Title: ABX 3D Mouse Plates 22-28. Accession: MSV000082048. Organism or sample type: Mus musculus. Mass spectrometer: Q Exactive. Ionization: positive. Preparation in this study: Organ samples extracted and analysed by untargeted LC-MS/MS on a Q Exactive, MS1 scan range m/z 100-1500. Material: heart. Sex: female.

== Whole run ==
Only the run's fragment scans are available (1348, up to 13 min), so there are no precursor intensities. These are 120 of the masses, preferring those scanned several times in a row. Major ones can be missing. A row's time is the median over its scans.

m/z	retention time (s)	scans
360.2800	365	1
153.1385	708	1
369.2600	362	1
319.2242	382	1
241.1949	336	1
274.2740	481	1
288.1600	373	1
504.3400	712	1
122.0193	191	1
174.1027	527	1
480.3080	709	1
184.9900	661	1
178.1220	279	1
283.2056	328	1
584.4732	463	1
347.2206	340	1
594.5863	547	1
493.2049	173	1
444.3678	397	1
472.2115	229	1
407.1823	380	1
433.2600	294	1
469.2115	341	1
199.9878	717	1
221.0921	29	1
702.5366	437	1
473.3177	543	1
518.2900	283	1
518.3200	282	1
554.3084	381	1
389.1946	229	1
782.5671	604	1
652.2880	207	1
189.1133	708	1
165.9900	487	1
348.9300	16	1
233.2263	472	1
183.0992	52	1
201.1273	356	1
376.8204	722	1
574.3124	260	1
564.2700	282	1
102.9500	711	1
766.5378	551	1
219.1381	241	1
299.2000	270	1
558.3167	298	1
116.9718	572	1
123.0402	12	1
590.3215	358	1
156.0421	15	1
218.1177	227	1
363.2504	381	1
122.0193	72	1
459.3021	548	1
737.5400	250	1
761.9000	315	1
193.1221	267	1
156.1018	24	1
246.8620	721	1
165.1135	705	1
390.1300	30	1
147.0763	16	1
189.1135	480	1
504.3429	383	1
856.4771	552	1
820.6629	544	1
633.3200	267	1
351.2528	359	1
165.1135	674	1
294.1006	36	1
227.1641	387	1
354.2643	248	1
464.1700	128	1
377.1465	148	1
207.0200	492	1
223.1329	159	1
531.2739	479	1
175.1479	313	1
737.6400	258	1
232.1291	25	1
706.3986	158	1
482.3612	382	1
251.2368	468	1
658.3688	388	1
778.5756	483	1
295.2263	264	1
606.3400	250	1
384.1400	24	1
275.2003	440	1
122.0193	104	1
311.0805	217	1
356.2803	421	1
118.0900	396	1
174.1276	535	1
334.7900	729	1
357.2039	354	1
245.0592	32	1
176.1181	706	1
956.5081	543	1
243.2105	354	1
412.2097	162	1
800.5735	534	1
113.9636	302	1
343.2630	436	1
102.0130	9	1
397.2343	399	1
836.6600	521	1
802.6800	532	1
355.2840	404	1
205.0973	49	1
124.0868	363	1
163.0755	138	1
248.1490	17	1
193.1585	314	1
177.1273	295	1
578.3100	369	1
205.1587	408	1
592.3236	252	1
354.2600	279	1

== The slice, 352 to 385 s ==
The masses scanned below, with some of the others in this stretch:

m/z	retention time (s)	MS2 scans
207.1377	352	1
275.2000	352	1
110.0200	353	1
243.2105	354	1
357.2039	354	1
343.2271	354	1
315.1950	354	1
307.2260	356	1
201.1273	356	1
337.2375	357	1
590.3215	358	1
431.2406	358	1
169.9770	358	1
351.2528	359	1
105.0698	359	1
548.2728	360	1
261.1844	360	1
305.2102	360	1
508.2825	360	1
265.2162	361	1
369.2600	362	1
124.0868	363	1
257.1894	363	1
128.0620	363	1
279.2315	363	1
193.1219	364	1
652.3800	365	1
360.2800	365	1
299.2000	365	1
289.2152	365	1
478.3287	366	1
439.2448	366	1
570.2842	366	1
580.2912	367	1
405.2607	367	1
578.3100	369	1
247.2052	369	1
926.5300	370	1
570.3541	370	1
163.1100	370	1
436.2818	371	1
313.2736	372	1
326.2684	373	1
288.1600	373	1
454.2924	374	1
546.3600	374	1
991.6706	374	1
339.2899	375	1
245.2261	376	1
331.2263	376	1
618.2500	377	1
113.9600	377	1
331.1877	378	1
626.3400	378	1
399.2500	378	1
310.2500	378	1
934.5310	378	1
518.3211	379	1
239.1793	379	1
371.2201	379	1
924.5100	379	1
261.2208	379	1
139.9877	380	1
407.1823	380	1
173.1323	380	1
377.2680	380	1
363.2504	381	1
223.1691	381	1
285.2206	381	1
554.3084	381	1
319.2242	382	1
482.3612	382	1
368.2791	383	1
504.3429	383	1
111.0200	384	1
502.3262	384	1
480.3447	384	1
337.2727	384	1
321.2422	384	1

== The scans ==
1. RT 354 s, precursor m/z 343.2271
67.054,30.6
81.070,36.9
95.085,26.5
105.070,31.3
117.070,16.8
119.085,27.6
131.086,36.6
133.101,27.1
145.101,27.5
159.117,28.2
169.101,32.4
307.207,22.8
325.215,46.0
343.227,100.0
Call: The ion is C22H31O3+. Confidence 1.00.
Peak formulas, by exact mass: 67.054 = C5H7+; 81.070 = C6H9+; 95.085 = C7H11+; 105.070 = C8H9+; 117.070 = C9H9+; 119.085 = C9H11+; 131.086 = C10H11+; 133.101 = C10H13+; 145.101 = C11H13+; 159.117 = C12H15+; 169.101 = C13H13+; 307.207 = C22H27O+; 325.215 = C22H29O2+; 343.227 = C22H31O3+ precursor

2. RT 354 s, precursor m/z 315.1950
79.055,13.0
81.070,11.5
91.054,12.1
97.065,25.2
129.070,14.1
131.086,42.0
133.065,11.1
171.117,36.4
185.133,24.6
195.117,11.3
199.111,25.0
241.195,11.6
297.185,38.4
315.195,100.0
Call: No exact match. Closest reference: PGB1, CCCCCC(O)C=CC1=C(CCCCCCC(=O)O)C(=O)CC1 ([M+H-H2O]+ 319.2268), shifted by -4.0313 (-H4). Ion formula C20H27O3+. The link is tentative.
Peak formulas, by exact mass: 79.055 = C6H7+; 81.070 = C6H9+; 91.054 = C7H7+; 97.065 = C6H9O+; 129.070 = C10H9+; 131.086 = C10H11+; 171.117 = C13H15+; 185.133 = C14H17+; 199.111 = C14H15O+; 241.195 = C18H25+; 297.185 = C20H25O2+; 315.195 = C20H27O3+ precursor

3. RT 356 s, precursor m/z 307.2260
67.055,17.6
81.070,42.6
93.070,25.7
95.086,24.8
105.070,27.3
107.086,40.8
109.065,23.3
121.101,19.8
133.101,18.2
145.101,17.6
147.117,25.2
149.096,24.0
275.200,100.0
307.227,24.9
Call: The ion is C19H31O3+. Confidence 1.00.
Ranked candidates for C19H30O3 [M+H]+: CCC=CCC1C(=O)C=CC1CCCCCCCC(=O)OC 0.10; other 0.90
Peak formulas, by exact mass: 67.055 = C5H7+; 81.070 = C6H9+; 93.070 = C7H9+; 95.086 = C7H11+; 105.070 = C8H9+; 107.086 = C8H11+; 109.065 = C7H9O+; 121.101 = C9H13+; 133.101 = C10H13+; 145.101 = C11H13+; 147.117 = C11H15+; 149.096 = C10H13O+; 275.200 = C18H27O2+; 307.227 = C19H31O3+ precursor

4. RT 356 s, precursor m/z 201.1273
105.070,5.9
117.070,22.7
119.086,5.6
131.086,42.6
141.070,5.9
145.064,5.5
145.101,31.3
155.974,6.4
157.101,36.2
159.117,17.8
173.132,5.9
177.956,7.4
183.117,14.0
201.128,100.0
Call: The ion is C14H17O+. Confidence 1.00.
Ranked candidates for C14H18O2 [M+H-H2O]+: 5-(2,3-dihydro-1H-inden-5-yl)pentanoic acid, O=C(O)CCCCc1ccc2c(c1)CCC2 0.23; 4-(5,6,7,8-tetrahydronaphthalen-2-yl)butanoic acid, O=C(O)CCCc1ccc2c(c1)CCCC2 0.07; 4-(1,2,3,4-tetrahydronaphthalen-1-yl)butanoic acid, O=C(O)CCCC1CCCc2ccccc21 0.03; other 0.67
Peak formulas, by exact mass: 105.070 = C8H9+; 117.070 = C9H9+; 119.086 = C9H11+; 131.086 = C10H11+; 141.070 = C11H9+; 145.064 = C10H9O+; 145.101 = C11H13+; 157.101 = C12H13+; 159.117 = C12H15+; 173.132 = C13H17+; 183.117 = C14H15+; 201.128 = C14H17O+ precursor

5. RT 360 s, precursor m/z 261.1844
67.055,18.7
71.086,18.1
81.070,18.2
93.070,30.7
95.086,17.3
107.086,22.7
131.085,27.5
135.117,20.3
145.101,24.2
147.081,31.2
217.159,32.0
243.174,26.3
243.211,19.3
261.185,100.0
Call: The ion is C17H25O2+. Confidence 0.99.
Peak formulas, by exact mass: 67.055 = C5H7+; 71.086 = C5H11+; 81.070 = C6H9+; 93.070 = C7H9+; 95.086 = C7H11+; 107.086 = C8H11+; 131.085 = C10H11+; 135.117 = C10H15+; 145.101 = C11H13+; 147.081 = C10H11O+; 217.159 = C15H21O+; 243.174 = C17H23O+; 261.185 = C17H25O2+ precursor

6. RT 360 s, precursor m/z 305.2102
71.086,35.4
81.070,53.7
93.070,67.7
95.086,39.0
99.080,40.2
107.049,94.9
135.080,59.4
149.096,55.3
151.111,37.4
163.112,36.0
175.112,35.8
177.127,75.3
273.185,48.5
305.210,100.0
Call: The ion is C19H29O3+. Confidence 0.99.
Peak formulas, by exact mass: 71.086 = C5H11+; 81.070 = C6H9+; 93.070 = C7H9+; 95.086 = C7H11+; 99.080 = C6H11O+; 107.049 = C7H7O+; 135.080 = C9H11O+; 149.096 = C10H13O+; 151.111 = C10H15O+; 163.112 = C11H15O+; 175.112 = C12H15O+; 177.127 = C12H17O+; 273.185 = C18H25O2+; 305.210 = C19H29O3+ precursor

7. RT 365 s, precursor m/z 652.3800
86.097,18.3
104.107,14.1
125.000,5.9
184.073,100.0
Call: Best ion formula, uncertain: C31H59NO11P+.
Peak formulas, by exact mass: 86.097 = C5H12N+; 104.107 = C5H14NO+; 125.000 = C2H6O4P+; 184.073 = C5H15NO4P+

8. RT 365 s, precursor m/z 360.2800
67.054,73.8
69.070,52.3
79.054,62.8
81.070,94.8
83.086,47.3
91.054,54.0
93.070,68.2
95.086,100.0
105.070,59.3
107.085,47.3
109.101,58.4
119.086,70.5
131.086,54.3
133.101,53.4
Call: Fragments with one fitting formula: 133.101 C10H13+, 131.086 C10H11+, 119.086 C9H11+, 109.101 C8H13+, 107.085 C8H11+, 105.070 C8H9+, 95.086 C7H11+, 93.070 C7H9+, 91.054 C7H7+, 83.086 C6H11+, 81.070 C6H9+, 79.054 C6H7+, 69.070 C5H9+, 67.054 C5H7+. Often a marker: 91.054 (benzyl or tropylium); isomers are possible. Formula: undetermined. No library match.

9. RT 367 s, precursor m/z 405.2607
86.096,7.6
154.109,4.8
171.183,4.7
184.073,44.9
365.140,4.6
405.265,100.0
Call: Fragments with one fitting formula: 154.109 C6H12N5+, 86.096 C5H12N+. Formula: undetermined. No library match.

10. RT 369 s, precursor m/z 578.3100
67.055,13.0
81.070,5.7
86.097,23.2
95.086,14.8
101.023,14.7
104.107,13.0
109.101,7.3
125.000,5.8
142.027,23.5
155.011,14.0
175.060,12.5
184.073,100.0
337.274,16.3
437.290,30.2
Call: The ion is C27H49NO10P+. Confidence 0.99.
Peak formulas, by exact mass: 67.055 = C5H7+; 81.070 = C6H9+; 86.097 = C5H12N+; 95.086 = C7H11+; 101.023 = C4H5O3+; 104.107 = C5H14NO+; 109.101 = C8H13+; 125.000 = C2H6O4P+; 142.027 = C2H9NO4P+; 155.011 = C3H8O5P+; 175.060 = C7H11O5+; 184.073 = C5H15NO4P+; 337.274 = C21H37O3+; 437.290 = C25H41O6+

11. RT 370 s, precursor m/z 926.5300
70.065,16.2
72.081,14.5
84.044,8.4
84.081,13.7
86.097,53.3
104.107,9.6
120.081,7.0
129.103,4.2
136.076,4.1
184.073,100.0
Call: Fragments with one fitting formula: 120.081 C8H10N+, 104.107 C5H14NO+, 86.097 C5H12N+, 84.081 C5H10N+, 84.044 C4H6NO+, 72.081 C4H10N+, 70.065 C4H8N+. Often a marker: 70.065 (proline immonium); isomers are possible. Formula: undetermined. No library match.

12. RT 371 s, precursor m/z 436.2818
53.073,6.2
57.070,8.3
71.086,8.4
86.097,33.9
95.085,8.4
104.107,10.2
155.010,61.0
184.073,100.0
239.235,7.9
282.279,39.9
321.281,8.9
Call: A weak lead: LPE 16:0, C21H44NO7P, [M+H-H2O]+. Confidence 0.66.
Peak formulas, by exact mass: 57.070 = C4H9+; 71.086 = C5H11+; 86.097 = C5H12N+; 95.085 = C7H11+; 104.107 = C5H14NO+; 155.010 = C3H8O5P+; 184.073 = C5H15NO4P+; 282.279 = C18H36NO+

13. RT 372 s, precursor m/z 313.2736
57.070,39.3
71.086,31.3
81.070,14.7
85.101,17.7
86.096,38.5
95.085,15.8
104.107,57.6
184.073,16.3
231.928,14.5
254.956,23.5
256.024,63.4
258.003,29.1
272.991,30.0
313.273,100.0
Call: Fragments with one fitting formula: 104.107 C5H14NO+, 95.085 C7H11+, 86.096 C5H12N+, 85.101 C6H13+, 81.070 C6H9+, 71.086 C5H11+, 57.070 C4H9+. Often a marker: 104.107 (choline); isomers are possible. Formula: undetermined. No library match.

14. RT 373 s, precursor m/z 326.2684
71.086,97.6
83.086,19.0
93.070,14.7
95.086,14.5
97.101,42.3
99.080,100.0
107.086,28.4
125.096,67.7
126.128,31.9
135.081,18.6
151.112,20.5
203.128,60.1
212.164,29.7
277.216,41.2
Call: The ion is C19H36NO3+. Confidence 0.99. Class: Fatty Acyls.
Peak formulas, by exact mass: 71.086 = C5H11+; 83.086 = C6H11+; 93.070 = C7H9+; 95.086 = C7H11+; 97.101 = C7H13+; 99.080 = C6H11O+; 107.086 = C8H11+; 125.096 = C8H13O+; 135.081 = C9H11O+; 151.112 = C10H15O+; 212.164 = C12H22NO2+; 277.216 = C18H29O2+

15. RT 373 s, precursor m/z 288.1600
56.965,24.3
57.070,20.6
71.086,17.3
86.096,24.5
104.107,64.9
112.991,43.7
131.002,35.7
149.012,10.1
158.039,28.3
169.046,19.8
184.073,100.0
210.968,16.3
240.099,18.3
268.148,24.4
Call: Fragments with one fitting formula: 104.107 C5H14NO+, 86.096 C5H12N+, 71.086 C5H11+, 57.070 C4H9+. Often a marker: 104.107 (choline); isomers are possible. Formula: undetermined. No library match.

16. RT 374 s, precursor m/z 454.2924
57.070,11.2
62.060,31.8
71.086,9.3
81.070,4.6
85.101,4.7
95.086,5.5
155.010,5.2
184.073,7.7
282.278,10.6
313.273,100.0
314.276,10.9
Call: The ion is C21H45NO7P+. Confidence 1.00.
Peak formulas, by exact mass: 57.070 = C4H9+; 62.060 = C2H8NO+; 71.086 = C5H11+; 81.070 = C6H9+; 85.101 = C6H13+; 95.086 = C7H11+; 155.010 = C3H8O5P+; 184.073 = C5H15NO4P+; 282.278 = C18H36NO+; 313.273 = C19H37O3+

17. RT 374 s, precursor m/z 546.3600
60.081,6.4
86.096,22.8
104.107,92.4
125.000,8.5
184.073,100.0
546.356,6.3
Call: Fragments with one fitting formula: 104.107 C5H14NO+, 86.096 C5H12N+, 60.081 C3H10N+. Often a marker: 104.107 (choline); isomers are possible. Formula: undetermined. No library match.

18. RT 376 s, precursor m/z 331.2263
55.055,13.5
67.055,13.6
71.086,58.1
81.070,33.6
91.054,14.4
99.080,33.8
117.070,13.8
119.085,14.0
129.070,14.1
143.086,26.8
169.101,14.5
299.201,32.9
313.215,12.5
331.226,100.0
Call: The ion is C21H31O3+. Confidence 1.00.
Peak formulas, by exact mass: 55.055 = C4H7+; 67.055 = C5H7+; 71.086 = C5H11+; 81.070 = C6H9+; 91.054 = C7H7+; 99.080 = C6H11O+; 117.070 = C9H9+; 119.085 = C9H11+; 129.070 = C10H9+; 143.086 = C11H11+; 169.101 = C13H13+; 299.201 = C20H27O2+; 313.215 = C21H29O2+; 331.226 = C21H31O3+ precursor

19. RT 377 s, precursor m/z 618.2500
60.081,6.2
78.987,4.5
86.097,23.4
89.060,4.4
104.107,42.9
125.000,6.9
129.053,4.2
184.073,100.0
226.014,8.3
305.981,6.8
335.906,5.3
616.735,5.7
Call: Fragments with one fitting formula: 104.107 C5H14NO+, 86.097 C5H12N+, 60.081 C3H10N+. Often a marker: 104.107 (choline); isomers are possible. Formula: undetermined. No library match.

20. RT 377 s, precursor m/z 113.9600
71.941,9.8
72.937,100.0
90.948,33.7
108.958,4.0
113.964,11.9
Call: Reads as inorganic or metal-containing ion. Confidence 0.80.

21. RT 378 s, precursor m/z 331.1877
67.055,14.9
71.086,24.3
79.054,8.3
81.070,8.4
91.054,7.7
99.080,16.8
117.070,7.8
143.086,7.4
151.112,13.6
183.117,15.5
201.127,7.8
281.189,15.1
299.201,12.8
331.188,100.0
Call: Best ion formula, uncertain: C18H28NaO4+. A better scan would help confirm this. Confidence 0.70.
Peak formulas, by exact mass: 67.055 = C5H7+; 71.086 = C5H11+; 79.054 = C6H7+; 81.070 = C6H9+; 91.054 = C7H7+; 99.080 = C6H11O+; 117.070 = C9H9+; 143.086 = C11H11+; 151.112 = C10H15O+; 201.127 = C14H17O+; 331.188 = C18H28NaO4+ precursor

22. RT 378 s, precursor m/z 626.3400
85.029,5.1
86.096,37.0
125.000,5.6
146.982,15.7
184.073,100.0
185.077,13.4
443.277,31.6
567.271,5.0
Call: Best ion formula, uncertain: C30H54NNaO9P+. Confidence 0.83. Class: Glycerophospholipids.
Peak formulas, by exact mass: 85.029 = C4H5O2+; 86.096 = C5H12N+; 146.982 = C2H5NaO4P+; 567.271 = C27H45NaO9P+

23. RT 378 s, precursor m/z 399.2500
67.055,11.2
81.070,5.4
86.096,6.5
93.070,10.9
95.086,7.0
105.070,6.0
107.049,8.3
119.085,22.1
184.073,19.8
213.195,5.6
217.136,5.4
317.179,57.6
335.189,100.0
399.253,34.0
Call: The ion is C23H36NaO4+. Another ion of the same compound would help confirm this. Some main peaks are unassigned, so the spectrum may be mixed.

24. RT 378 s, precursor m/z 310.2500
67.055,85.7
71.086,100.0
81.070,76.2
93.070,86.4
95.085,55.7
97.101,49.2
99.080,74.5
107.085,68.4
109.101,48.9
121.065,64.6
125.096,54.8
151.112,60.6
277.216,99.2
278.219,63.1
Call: Fragments with one fitting formula: 151.112 C10H15O+, 125.096 C8H13O+, 121.065 C8H9O+, 109.101 C8H13+, 107.085 C8H11+, 99.080 C6H11O+, 97.101 C7H13+, 95.085 C7H11+, 93.070 C7H9+, 81.070 C6H9+, 71.086 C5H11+, 67.055 C5H7+. Formula: undetermined. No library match.

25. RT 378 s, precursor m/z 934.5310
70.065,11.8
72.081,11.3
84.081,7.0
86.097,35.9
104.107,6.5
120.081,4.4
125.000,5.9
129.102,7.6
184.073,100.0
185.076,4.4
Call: Fragments with one fitting formula: 129.102 C6H13N2O+, 104.107 C5H14NO+, 86.097 C5H12N+, 84.081 C5H10N+, 72.081 C4H10N+, 70.065 C4H8N+. Formula: undetermined. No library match.

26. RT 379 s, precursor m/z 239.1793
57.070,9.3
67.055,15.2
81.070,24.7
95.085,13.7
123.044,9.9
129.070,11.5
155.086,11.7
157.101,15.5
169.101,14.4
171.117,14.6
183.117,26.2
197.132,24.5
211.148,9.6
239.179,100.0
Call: Losses from the precursor: C2H4 to 211.148, C3H6 to 197.132, C4H8 to 183.117, C5H8 to 171.117. Fragments with one fitting formula: 171.117 C13H15+, 169.101 C13H13+, 157.101 C12H13+, 155.086 C12H11+, 129.070 C10H9+, 95.085 C7H11+, 81.070 C6H9+, 67.055 C5H7+, 57.070 C4H9+. Formula: undetermined. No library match.

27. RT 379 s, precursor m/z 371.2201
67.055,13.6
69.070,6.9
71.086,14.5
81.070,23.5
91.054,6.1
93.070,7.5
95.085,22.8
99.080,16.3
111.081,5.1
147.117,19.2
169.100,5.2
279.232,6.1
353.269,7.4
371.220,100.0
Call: Best ion formula, uncertain: C21H32NaO4+. Confidence 0.72.
Peak formulas, by exact mass: 67.055 = C5H7+; 69.070 = C5H9+; 71.086 = C5H11+; 81.070 = C6H9+; 91.054 = C7H7+; 93.070 = C7H9+; 95.085 = C7H11+; 99.080 = C6H11O+; 111.081 = C7H11O+; 147.117 = C11H15+; 169.100 = C13H13+; 279.232 = C18H31O2+; 371.220 = C21H32NaO4+ precursor

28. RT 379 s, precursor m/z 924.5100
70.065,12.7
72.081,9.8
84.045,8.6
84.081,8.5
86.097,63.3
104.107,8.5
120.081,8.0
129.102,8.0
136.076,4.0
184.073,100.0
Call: Fragments with one fitting formula: 129.102 C6H13N2O+, 120.081 C8H10N+, 104.107 C5H14NO+, 86.097 C5H12N+, 84.081 C5H10N+, 84.045 C4H6NO+, 72.081 C4H10N+, 70.065 C4H8N+. Formula: undetermined. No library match.

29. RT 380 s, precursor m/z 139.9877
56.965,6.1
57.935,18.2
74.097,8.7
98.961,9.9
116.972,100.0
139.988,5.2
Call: Reads as inorganic or metal-containing ion. A better scan would help confirm this. Confidence 0.78.

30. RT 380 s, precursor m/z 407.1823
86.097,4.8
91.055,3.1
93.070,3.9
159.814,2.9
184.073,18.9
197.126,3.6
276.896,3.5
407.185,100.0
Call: Fragments with one fitting formula: 93.070 C7H9+, 91.055 C7H7+, 86.097 C5H12N+. Often a marker: 91.055 (benzyl or tropylium); isomers are possible. Formula: undetermined. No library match.

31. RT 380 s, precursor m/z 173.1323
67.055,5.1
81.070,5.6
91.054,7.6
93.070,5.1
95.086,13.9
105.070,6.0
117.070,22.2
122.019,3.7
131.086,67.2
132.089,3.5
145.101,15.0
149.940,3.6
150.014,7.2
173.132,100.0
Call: The ion is C13H17+. Confidence 0.98.
Peak formulas, by exact mass: 67.055 = C5H7+; 81.070 = C6H9+; 91.054 = C7H7+; 93.070 = C7H9+; 95.086 = C7H11+; 105.070 = C8H9+; 117.070 = C9H9+; 131.086 = C10H11+; 145.101 = C11H13+; 173.132 = C13H17+ precursor

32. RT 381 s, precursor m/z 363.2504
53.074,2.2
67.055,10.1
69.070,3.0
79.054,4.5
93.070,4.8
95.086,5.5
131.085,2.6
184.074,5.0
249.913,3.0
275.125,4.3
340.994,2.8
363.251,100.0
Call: Fragments with one fitting formula: 131.085 C10H11+, 95.086 C7H11+, 93.070 C7H9+, 79.054 C6H7+, 69.070 C5H9+, 67.055 C5H7+. Formula candidates: C20H36NaO4+ 0.15. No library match.

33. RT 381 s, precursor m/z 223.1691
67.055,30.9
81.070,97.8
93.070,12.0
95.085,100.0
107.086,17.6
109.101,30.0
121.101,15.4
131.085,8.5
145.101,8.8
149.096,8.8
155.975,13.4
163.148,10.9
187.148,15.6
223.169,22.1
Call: The ion is C14H23O2+. Confidence 1.00.
Peak formulas, by exact mass: 67.055 = C5H7+; 81.070 = C6H9+; 93.070 = C7H9+; 95.085 = C7H11+; 107.086 = C8H11+; 109.101 = C8H13+; 121.101 = C9H13+; 145.101 = C11H13+; 149.096 = C10H13O+; 163.148 = C12H19+; 187.148 = C14H19+; 223.169 = C14H23O2+ precursor

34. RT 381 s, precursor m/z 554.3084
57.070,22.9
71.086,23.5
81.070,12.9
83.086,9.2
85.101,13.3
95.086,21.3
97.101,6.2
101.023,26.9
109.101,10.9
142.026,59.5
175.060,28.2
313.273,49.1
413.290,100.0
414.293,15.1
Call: Likely the lipid PE 20:1;O2 (C25H48NO10P, [M+H]+). Confidence 0.83.
Peak formulas, by exact mass: 57.070 = C4H9+; 71.086 = C5H11+; 81.070 = C6H9+; 83.086 = C6H11+; 85.101 = C6H13+; 95.086 = C7H11+; 97.101 = C7H13+; 101.023 = C4H5O3+; 109.101 = C8H13+; 142.026 = C2H9NO4P+; 175.060 = C7H11O5+; 313.273 = C19H37O3+; 413.290 = C23H41O6+

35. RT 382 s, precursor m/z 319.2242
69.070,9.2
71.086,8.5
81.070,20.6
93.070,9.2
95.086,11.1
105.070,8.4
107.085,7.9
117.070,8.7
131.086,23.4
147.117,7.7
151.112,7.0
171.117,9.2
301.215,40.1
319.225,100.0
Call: Losses from the precursor: H2O to 301.215. Fragments with one fitting formula: 151.112 C10H15O+, 117.070 C9H9+, 107.085 C8H11+, 105.070 C8H9+, 95.086 C7H11+, 93.070 C7H9+, 81.070 C6H9+, 71.086 C5H11+, 69.070 C5H9+. Formula: undetermined. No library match.

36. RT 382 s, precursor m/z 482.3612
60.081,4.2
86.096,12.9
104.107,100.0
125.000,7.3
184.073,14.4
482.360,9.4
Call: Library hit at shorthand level: LPC O-16:0 | C24H52NO6P | [M+H]+. Branching and the place of the chain on the backbone are not determined. Belongs to ether lysophosphatidylcholine.
Peak formulas, by exact mass: 60.081 = C3H10N+; 86.096 = C5H12N+; 104.107 = C5H14NO+; 125.000 = C2H6O4P+; 184.073 = C5H15NO4P+; 482.360 = C24H53NO6P+ precursor

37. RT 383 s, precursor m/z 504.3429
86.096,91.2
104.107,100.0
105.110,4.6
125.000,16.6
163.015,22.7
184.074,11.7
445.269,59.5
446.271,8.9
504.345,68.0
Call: Elutes with scan 36, and the two masses fit one molecule, C24H52NO6P, as [M+H]+ there and [M+Na]+ here. Likely the lipid LPC O-16:0 (C24H52NO6P, [M+Na]+). Another ion of the same compound would help confirm this. Confidence 0.78.
Peak formulas, by exact mass: 86.096 = C5H12N+; 104.107 = C5H14NO+; 445.269 = C21H43NaO6P+; 504.345 = C24H52NNaO6P+ precursor

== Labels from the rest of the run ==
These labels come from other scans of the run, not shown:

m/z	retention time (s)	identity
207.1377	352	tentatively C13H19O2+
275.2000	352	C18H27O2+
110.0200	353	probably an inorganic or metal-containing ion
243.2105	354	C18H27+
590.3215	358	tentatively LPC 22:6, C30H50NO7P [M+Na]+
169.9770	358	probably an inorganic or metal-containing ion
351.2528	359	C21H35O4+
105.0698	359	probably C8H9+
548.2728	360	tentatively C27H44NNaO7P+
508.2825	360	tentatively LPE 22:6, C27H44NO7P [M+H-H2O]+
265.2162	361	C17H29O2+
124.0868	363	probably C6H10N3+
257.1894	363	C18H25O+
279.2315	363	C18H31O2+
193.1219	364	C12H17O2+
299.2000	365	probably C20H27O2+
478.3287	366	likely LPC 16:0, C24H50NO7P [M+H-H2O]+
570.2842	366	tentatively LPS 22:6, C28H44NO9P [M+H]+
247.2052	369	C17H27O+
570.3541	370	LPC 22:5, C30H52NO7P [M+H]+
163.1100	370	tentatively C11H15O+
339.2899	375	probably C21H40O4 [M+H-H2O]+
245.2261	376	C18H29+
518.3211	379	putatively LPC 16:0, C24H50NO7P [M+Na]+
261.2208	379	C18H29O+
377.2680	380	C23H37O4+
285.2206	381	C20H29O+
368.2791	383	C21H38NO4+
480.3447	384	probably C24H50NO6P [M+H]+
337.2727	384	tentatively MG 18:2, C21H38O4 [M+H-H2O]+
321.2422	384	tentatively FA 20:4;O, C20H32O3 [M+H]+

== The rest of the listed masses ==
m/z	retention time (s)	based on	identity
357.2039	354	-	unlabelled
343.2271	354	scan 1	C22H31O3+
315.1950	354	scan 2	C20H27O3+
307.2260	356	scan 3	C19H31O3+
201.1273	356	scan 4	C14H17O+
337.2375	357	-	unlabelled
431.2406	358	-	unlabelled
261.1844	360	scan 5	C17H25O2+
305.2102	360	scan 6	C19H29O3+
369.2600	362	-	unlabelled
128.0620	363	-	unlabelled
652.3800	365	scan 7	tentatively C31H59NO11P+
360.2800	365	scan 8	unlabelled
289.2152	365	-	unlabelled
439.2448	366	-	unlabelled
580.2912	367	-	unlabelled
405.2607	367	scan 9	unlabelled
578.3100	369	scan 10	C27H49NO10P+
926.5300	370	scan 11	unlabelled
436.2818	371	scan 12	tentatively LPE 16:0, C21H44NO7P [M+H-H2O]+
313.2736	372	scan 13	unlabelled
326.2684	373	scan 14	C19H36NO3+
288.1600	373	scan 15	unlabelled
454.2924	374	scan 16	C21H45NO7P+
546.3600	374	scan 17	unlabelled
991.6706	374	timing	probably [2M+H]+ of the molecule that gives 518.3211 (putatively LPC 16:0)
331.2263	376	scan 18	C21H31O3+
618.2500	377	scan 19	unlabelled
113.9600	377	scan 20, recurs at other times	probably an inorganic or metal-containing ion (perhaps background, or a peak's tail)
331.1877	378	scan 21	tentatively C18H28NaO4+
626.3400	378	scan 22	tentatively C30H54NNaO9P+
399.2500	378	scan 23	probably C23H36NaO4+ (the spectrum may be mixed)
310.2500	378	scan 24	unlabelled
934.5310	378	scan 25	unlabelled
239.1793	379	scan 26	unlabelled
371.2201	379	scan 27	tentatively C21H32NaO4+
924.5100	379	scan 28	unlabelled
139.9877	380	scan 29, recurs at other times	probably an inorganic or metal-containing ion (perhaps background, or a peak's tail)
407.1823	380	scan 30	unlabelled
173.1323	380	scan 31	C13H17+
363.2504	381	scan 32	unlabelled
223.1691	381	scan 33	C14H23O2+
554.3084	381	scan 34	likely PE 20:1;O2, C25H48NO10P [M+H]+
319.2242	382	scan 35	unlabelled
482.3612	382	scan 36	putatively LPC O-16:0, C24H52NO6P [M+H]+
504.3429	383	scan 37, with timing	probably [M+Na]+ of the molecule that gives 482.3612 (putatively LPC O-16:0)
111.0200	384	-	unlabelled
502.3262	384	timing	probably [M+Na]+ of the molecule that gives 480.3447 (C24H50NO6P)

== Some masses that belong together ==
- At 379 s, 2 masses probably come from one molecule, putatively LPC 16:0 (C24H50NO7P): 518.3211 [M+Na]+ and 991.6706 [2M+H]+.
- At 382 s, 2 masses probably come from one molecule, putatively LPC O-16:0 (C24H52NO6P): 482.3612 [M+H]+ and 504.3429 [M+Na]+.
- At 384 s, 2 masses probably come from one molecule, C24H50NO6P: 480.3447 [M+H]+ and 502.3262 [M+Na]+.